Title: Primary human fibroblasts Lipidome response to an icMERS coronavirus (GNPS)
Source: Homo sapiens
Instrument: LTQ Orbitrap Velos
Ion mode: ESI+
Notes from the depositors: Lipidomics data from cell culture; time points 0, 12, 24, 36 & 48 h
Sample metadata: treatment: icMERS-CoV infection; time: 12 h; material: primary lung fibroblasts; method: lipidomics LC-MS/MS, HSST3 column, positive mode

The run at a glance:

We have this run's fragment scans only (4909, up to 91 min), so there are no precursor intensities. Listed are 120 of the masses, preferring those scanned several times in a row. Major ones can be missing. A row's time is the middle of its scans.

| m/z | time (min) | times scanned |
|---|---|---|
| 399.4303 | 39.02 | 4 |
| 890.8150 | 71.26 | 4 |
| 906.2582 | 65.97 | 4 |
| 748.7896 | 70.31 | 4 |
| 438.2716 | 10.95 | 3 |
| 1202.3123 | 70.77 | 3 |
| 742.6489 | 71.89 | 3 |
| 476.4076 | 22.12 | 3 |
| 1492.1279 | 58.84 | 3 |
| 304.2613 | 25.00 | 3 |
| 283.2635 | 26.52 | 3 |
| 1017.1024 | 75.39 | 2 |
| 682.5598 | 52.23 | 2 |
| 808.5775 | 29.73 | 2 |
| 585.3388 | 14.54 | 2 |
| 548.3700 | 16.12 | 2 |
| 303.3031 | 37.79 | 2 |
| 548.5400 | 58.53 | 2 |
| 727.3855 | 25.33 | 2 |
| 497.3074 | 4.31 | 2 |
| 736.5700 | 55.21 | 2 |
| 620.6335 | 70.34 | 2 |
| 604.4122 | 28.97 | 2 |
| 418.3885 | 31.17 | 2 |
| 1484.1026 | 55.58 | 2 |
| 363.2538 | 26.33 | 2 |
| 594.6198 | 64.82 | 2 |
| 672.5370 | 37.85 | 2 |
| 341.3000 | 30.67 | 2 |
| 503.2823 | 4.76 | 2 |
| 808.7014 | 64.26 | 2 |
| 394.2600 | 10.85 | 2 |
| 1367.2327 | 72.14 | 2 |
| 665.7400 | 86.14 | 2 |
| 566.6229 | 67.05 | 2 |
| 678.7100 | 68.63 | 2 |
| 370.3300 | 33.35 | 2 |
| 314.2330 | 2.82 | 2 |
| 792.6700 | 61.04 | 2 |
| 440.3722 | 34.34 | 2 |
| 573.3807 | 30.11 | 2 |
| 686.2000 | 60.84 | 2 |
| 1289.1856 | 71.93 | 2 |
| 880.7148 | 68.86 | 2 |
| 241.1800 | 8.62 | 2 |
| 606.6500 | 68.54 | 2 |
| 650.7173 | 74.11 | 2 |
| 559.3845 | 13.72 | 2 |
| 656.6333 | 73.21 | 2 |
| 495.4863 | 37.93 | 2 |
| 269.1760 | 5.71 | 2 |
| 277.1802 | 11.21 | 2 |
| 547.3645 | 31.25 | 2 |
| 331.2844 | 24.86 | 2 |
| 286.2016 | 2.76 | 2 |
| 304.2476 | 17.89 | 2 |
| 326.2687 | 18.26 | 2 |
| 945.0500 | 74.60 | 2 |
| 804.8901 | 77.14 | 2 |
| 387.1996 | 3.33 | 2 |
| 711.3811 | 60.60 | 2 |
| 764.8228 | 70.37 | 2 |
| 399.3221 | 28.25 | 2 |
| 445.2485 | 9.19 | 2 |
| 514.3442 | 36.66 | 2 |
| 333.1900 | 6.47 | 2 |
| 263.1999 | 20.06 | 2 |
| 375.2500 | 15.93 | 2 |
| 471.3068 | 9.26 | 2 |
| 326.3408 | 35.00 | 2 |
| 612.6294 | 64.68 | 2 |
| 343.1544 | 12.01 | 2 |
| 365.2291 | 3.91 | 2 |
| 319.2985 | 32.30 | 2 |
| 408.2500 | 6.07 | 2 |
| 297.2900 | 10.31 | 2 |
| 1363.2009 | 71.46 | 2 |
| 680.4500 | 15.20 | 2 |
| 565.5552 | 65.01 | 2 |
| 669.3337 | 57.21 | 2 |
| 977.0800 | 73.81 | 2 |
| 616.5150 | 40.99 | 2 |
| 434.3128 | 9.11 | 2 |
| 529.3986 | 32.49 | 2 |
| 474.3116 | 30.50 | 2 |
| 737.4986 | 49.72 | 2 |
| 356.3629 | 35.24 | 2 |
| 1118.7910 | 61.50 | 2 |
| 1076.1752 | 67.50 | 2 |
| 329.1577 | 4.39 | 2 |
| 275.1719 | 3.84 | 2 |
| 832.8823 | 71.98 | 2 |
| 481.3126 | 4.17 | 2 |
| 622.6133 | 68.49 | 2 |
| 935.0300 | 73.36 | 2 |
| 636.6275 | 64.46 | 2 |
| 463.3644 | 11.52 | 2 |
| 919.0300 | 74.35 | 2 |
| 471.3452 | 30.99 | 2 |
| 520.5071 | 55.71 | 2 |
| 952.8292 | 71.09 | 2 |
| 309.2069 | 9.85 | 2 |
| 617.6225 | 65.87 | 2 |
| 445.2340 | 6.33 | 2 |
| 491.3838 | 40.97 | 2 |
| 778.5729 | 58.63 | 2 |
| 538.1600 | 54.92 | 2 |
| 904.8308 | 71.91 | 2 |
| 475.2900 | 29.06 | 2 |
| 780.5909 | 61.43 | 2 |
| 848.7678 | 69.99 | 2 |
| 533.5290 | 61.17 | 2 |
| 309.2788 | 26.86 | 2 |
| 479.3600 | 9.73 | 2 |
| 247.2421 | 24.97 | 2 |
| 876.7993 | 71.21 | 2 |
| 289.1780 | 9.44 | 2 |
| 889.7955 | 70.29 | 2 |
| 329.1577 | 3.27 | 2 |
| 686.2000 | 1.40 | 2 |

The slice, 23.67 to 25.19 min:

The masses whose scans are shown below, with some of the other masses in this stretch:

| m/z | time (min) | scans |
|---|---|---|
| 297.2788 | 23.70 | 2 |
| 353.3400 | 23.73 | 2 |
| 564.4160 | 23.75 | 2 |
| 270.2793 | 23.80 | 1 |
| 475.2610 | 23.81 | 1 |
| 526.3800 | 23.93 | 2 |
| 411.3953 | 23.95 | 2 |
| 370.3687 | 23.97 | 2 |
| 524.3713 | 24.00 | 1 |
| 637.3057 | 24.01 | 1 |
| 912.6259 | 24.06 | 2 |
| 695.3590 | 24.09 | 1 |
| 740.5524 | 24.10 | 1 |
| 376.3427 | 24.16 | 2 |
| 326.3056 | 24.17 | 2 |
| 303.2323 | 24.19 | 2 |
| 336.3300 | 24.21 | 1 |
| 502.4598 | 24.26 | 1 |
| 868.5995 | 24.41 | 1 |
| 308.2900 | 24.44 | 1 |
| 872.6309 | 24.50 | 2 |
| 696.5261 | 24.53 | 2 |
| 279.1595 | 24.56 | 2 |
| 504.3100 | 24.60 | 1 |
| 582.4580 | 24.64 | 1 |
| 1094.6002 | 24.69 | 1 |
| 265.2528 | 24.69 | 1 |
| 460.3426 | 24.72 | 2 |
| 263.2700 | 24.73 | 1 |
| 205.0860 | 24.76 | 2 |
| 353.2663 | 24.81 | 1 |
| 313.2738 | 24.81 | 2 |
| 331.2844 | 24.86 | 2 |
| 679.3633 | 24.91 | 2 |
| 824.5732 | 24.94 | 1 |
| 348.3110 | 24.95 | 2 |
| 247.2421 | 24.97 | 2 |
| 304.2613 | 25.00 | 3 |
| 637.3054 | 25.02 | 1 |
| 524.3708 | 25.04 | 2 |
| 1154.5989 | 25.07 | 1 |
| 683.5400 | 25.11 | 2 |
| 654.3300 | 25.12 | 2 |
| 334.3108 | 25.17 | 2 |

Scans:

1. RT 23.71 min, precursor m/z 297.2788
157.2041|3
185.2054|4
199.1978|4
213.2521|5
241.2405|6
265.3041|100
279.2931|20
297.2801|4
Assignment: Ion formula C19H37O2+; adduct and structure open. A better scan would help confirm this. Some main peaks are unassigned, so the spectrum may be mixed.

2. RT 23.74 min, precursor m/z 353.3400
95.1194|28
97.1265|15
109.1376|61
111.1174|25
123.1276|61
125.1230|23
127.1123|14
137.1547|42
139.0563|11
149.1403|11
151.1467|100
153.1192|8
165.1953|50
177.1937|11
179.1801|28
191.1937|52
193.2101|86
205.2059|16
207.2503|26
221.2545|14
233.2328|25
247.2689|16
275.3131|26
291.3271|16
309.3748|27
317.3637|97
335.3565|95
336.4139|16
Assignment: Ion formula C23H45O2+; adduct and structure open. A better scan would help confirm this. Some main peaks are unassigned, so the spectrum may be mixed.

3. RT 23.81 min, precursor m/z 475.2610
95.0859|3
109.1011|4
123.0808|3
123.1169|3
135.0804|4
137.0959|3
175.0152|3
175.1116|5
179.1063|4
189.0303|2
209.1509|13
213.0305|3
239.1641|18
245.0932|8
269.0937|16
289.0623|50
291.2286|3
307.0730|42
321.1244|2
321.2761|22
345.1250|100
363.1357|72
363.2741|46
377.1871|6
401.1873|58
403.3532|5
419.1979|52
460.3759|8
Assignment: Ranked ion formulas (unconfirmed): C26H39N2O4S+, score 0.09. Mass differences fit C4H8 to 419.1979.

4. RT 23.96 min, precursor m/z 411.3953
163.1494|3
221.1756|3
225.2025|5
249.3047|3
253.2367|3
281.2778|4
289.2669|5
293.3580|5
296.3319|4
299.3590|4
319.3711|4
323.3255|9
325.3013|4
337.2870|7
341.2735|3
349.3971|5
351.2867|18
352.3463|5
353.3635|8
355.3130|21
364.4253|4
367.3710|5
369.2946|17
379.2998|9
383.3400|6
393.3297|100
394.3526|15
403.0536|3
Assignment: Best ion formula, uncertain: C25H51N2O2+. This ion alone may not settle the call. Some main peaks are unassigned, so the spectrum may be mixed.

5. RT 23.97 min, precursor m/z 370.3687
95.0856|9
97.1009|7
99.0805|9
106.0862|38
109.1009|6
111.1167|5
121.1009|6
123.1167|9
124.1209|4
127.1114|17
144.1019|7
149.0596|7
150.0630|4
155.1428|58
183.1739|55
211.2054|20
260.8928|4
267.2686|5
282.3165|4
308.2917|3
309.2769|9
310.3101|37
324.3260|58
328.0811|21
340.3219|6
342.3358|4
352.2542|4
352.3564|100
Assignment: Ion formula C23H48NO2+; adduct and structure open. Estimated probability 0.98.
Peak formulas, by exact mass: 95.0856 C7H11+; 97.1009 C7H13+; 99.0805 C6H11O+; 106.0862 C4H12NO2+; 109.1009 C8H13+; 111.1167 C8H15+; 121.1009 C9H13+; 123.1167 C9H15+; 127.1114 C8H15O+; 144.1019 C7H14NO2+; 155.1428 C10H19O+; 183.1739 C12H23O+; 211.2054 C14H27O+; 267.2686 C18H35O+; 282.3165 C19H40N+ loss of C4H8O2; 310.3101 C20H40NO+ loss of C3H8O; 324.3260 C21H42NO+ loss of C2H6O; 340.3219 C21H42NO2+ loss of C2H6; 352.3564 C23H46NO+ loss of H2O
Candidates for C23H47NO2 [M+H]+, with the chance of each: 5% CCCCCCCCCCCCCCCCCNCCCCCC(=O)O; 5% 2-[2-hydroxyethyl(nonadec-1-enyl)amino]ethanol, CCCCCCCCCCCCCCCCCC=CN(CCO)CCO; 90% none of these

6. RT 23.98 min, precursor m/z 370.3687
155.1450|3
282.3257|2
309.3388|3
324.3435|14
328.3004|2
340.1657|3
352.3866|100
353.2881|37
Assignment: Best ion formula, uncertain: C23H48NO2+. A better scan would help confirm this. Some main peaks are unassigned, so the spectrum may be mixed.

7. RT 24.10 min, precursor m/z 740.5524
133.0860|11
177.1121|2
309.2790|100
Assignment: Ion C38H78NO12+, likely [M+NH4]+ of C38H74O12; structure open. Estimated probability 0.96. Likely class: Fatty Acyls.
Peak formulas, by exact mass: 133.0860 C6H13O3+; 309.2790 C20H37O2+
Candidates for C38H74O12 [M+NH4]+, with the chance of each: 22% CCCCCCCCC=CCCCCCCCC(=O)OCCOCCOCCOCCOCCOCCOCCOCCOCCOCCO (in silico); 78% none of these

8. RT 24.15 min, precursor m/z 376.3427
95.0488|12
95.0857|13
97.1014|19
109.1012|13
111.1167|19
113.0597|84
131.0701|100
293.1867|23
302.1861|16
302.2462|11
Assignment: Best ion formula, uncertain: C21H46NO4+. Estimated probability 0.66.
Peak formulas, by exact mass: 95.0488 C6H7O+; 95.0857 C7H11+; 97.1014 C7H13+; 109.1012 C8H13+; 111.1167 C8H15+; 113.0597 C6H9O2+; 131.0701 C6H11O3+
Candidates for C21H42O4 [M+NH4]+, with the chance of each: 31% 2-methyl-6-[(2R)-pentadecan-2-yl]oxyoxane-3,5-diol, CCCCCCCCCCCCCC(C)OC1OC(C)C(O)CC1O; 69% none of these

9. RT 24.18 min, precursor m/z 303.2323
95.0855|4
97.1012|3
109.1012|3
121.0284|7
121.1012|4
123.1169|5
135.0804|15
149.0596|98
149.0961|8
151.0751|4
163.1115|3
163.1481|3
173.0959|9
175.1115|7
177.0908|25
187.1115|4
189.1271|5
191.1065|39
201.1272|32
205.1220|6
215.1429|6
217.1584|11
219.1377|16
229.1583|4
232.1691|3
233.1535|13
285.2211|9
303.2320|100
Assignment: Ion formula C20H31O2+; adduct and structure open. Estimated probability 0.99.
Peak formulas, by exact mass: 95.0855 C7H11+; 121.0284 C7H5O2+; 123.1169 C9H15+; 135.0804 C9H11O+; 149.0596 C9H9O2+; 149.0961 C10H13O+; 151.0751 C9H11O2+; 173.0959 C12H13O+; 175.1115 C12H15O+; 177.0908 C11H13O2+; 189.1271 C13H17O+; 191.1065 C12H15O2+; 201.1272 C14H17O+; 205.1220 C13H17O2+ loss of C7H14; 215.1429 C15H19O+ loss of C5H12O; 217.1584 C15H21O+ loss of C5H10O; 219.1377 C14H19O2+ loss of C6H12; 233.1535 C15H21O2+ loss of C5H10; 285.2211 C20H29O+ loss of H2O; 303.2320 C20H31O2+ precursor

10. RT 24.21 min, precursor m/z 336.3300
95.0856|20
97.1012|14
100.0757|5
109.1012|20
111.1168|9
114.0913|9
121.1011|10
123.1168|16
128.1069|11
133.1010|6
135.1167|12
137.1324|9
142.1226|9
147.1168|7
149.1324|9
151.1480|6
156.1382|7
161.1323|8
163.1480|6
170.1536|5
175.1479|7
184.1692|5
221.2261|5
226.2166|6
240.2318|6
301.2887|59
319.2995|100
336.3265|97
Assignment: By mass alone: 135.1167 C10H15+, 133.1010 C10H13+, 123.1168 C9H15+, 121.1011 C9H13+, 111.1168 C8H15+, 109.1012 C8H13+, 97.1012 C7H13+, 95.0856 C7H11+.

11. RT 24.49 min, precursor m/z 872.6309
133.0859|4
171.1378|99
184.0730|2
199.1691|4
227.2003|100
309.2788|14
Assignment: Ion C44H90NO15+, likely [M+NH4]+ of C44H86O15; structure open. Estimated probability 0.96.
Peak formulas, by exact mass: 171.1378 C10H19O2+; 227.2003 C14H27O2+; 309.2788 C20H37O2+
Candidates for C44H86O15 [M+NH4]+, with the chance of each: 55% CCCCCCCCCCCC(=O)OCCOCCOCCOCCOCCOCCOCCOCCOCCOCCOCCOCCOC(=O)CCCCCCC; 3% CCCCCCCCCCCC(=O)OCCOCCOCCOCCOCCOCCOCCOCCOCCOCCOCCOCCOC(=O)C(CC)CCCC; 42% none of these

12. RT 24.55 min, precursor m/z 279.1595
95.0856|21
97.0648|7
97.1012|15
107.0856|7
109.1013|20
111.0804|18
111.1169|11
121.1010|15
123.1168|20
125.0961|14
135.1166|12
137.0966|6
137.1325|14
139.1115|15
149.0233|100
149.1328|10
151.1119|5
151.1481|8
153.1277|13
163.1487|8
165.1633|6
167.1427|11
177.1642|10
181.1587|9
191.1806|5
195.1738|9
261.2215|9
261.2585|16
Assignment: Ion C16H23O4+, likely [M+H]+ of C16H22O4; structure open. Estimated probability 1.00.
Peak formulas, by exact mass: 95.0856 C7H11+; 97.0648 C6H9O+; 97.1012 C7H13+; 107.0856 C8H11+; 109.1013 C8H13+; 111.0804 C7H11O+; 111.1169 C8H15+; 121.1010 C9H13+; 123.1168 C9H15+; 125.0961 C8H13O+; 135.1166 C10H15+; 137.0966 C9H13O+; 137.1325 C10H17+; 139.1115 C9H15O+; 149.0233 C8H5O3+; 149.1328 C11H17+; 151.1119 C10H15O+; 151.1481 C11H19+; 153.1277 C10H17O+; 163.1487 C12H19+; 165.1633 C12H21+; 167.1427 C11H19O+; 177.1642 C13H21+; 181.1587 C12H21O+ loss of C4H2O3; 191.1806 C14H23+ loss of C2O4; 195.1738 C13H23O+ loss of C3O3
Candidates for C16H22O4 [M+H]+, with the chance of each: 24% Dibutyl phthalate, CCCCOC(=O)c1ccccc1C(=O)OCCCC; 8% Diisobutyl phthalate, CC(C)COC(=O)c1ccccc1C(=O)OCC(C)C; 5% Octyl hydrogen phthalate, CCCCCCCCOC(=O)c1ccccc1C(=O)O; 4% MEHP, CCCCC(CC)COC(=O)c1ccccc1C(=O)O; 59% none of these

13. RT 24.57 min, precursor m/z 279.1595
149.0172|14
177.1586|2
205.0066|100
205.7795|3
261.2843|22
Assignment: Ion formula C16H23O4+; adduct and structure open. A better scan would help confirm this. Some main peaks are unassigned, so the spectrum may be mixed.

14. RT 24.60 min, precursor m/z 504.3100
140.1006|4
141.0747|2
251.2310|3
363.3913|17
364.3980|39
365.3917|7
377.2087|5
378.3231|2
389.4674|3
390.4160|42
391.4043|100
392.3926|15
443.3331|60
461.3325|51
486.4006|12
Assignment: Best ion formula, uncertain: C23H48NNaO7P+. A better scan would help confirm this.

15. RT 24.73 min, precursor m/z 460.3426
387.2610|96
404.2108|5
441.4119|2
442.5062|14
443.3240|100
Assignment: Ion formula C28H46NO4+; adduct and structure open. A better scan would help confirm this. Some main peaks are unassigned, so the spectrum may be mixed.

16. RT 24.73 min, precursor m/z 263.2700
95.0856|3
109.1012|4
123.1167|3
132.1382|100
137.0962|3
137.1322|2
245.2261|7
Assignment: Best ion formula, uncertain: C14H35N2O2+. Estimated probability 0.74.
Peak formulas, by exact mass: 109.1012 C8H13+; 132.1382 C7H18NO+

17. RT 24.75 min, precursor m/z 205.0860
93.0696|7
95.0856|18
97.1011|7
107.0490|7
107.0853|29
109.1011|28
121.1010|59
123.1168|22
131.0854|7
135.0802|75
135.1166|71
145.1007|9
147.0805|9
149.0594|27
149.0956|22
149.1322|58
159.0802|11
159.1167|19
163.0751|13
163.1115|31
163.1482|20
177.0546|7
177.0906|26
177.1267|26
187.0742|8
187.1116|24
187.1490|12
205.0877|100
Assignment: Ion formula C12H13O3+; adduct and structure open.

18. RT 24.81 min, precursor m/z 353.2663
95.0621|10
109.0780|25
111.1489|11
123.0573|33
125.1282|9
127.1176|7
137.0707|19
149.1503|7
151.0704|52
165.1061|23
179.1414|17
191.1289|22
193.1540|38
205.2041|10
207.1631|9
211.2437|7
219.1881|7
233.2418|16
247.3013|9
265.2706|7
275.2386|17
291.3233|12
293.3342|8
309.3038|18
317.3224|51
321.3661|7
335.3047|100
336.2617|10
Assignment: Best ion formula, uncertain: C19H38NaO4+. This ion alone may not settle the call.

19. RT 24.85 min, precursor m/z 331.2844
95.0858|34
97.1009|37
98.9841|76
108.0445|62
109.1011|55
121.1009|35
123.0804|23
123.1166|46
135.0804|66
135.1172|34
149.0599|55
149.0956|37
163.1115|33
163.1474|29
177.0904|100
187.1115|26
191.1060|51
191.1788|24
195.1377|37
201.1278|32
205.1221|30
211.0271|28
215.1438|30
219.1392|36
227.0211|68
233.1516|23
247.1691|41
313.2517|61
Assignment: Best ion formula, uncertain: C19H39O4+. A better scan would help confirm this.

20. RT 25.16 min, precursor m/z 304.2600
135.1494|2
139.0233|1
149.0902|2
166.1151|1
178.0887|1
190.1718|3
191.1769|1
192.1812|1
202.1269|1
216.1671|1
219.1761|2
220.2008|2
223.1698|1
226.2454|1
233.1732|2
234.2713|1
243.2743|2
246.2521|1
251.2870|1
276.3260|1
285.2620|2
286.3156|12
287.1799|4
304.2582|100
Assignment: Best ion formula, uncertain: C18H35NNaO+. This ion alone may not settle the call.

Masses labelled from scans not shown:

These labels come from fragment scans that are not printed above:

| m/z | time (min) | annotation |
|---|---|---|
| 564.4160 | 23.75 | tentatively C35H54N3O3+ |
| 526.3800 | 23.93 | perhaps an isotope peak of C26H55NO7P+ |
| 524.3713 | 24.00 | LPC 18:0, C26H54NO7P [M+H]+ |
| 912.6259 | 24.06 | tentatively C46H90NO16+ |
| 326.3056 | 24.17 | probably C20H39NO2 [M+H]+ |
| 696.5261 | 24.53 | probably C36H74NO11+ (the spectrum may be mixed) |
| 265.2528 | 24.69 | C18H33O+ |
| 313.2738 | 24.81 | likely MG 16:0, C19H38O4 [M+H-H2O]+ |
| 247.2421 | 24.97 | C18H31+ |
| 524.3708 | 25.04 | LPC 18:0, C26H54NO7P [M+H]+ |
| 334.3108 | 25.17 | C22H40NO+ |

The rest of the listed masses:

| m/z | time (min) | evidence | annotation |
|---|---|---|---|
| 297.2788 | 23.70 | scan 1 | probably C19H37O2+ (the spectrum may be mixed) |
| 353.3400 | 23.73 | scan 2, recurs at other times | probably C23H45O2+ (the spectrum may be mixed) (perhaps background, or a peak's tail) |
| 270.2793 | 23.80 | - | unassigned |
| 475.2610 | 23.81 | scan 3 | unassigned |
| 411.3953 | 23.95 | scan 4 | tentatively C25H51N2O2+ (the spectrum may be mixed) |
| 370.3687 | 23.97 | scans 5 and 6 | C23H48NO2+ |
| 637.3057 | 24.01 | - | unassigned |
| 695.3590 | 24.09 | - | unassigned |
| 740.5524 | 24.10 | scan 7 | probably C38H74O12 [M+NH4]+ |
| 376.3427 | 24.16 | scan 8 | tentatively C21H46NO4+ |
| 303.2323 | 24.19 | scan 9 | C20H31O2+ |
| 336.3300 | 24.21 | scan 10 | unassigned |
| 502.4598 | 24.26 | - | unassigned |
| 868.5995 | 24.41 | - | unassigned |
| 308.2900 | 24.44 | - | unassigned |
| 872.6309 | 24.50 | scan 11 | probably C44H86O15 [M+NH4]+ |
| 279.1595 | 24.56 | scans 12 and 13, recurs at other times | probably C16H22O4 [M+H]+ (perhaps background, or a peak's tail) |
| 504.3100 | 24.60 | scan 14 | tentatively C23H48NNaO7P+ |
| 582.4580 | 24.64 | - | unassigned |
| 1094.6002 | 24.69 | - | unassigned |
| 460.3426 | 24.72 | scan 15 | probably C28H46NO4+ (the spectrum may be mixed) |
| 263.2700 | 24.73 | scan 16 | tentatively C14H35N2O2+ |
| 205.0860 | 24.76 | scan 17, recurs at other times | probably C12H13O3+ (perhaps background, or a peak's tail) |
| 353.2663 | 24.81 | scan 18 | tentatively C19H38NaO4+ |
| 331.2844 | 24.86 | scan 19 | tentatively C19H39O4+ |
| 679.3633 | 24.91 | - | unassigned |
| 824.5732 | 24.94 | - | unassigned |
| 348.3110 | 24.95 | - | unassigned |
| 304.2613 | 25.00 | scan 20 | tentatively C18H35NNaO+ |
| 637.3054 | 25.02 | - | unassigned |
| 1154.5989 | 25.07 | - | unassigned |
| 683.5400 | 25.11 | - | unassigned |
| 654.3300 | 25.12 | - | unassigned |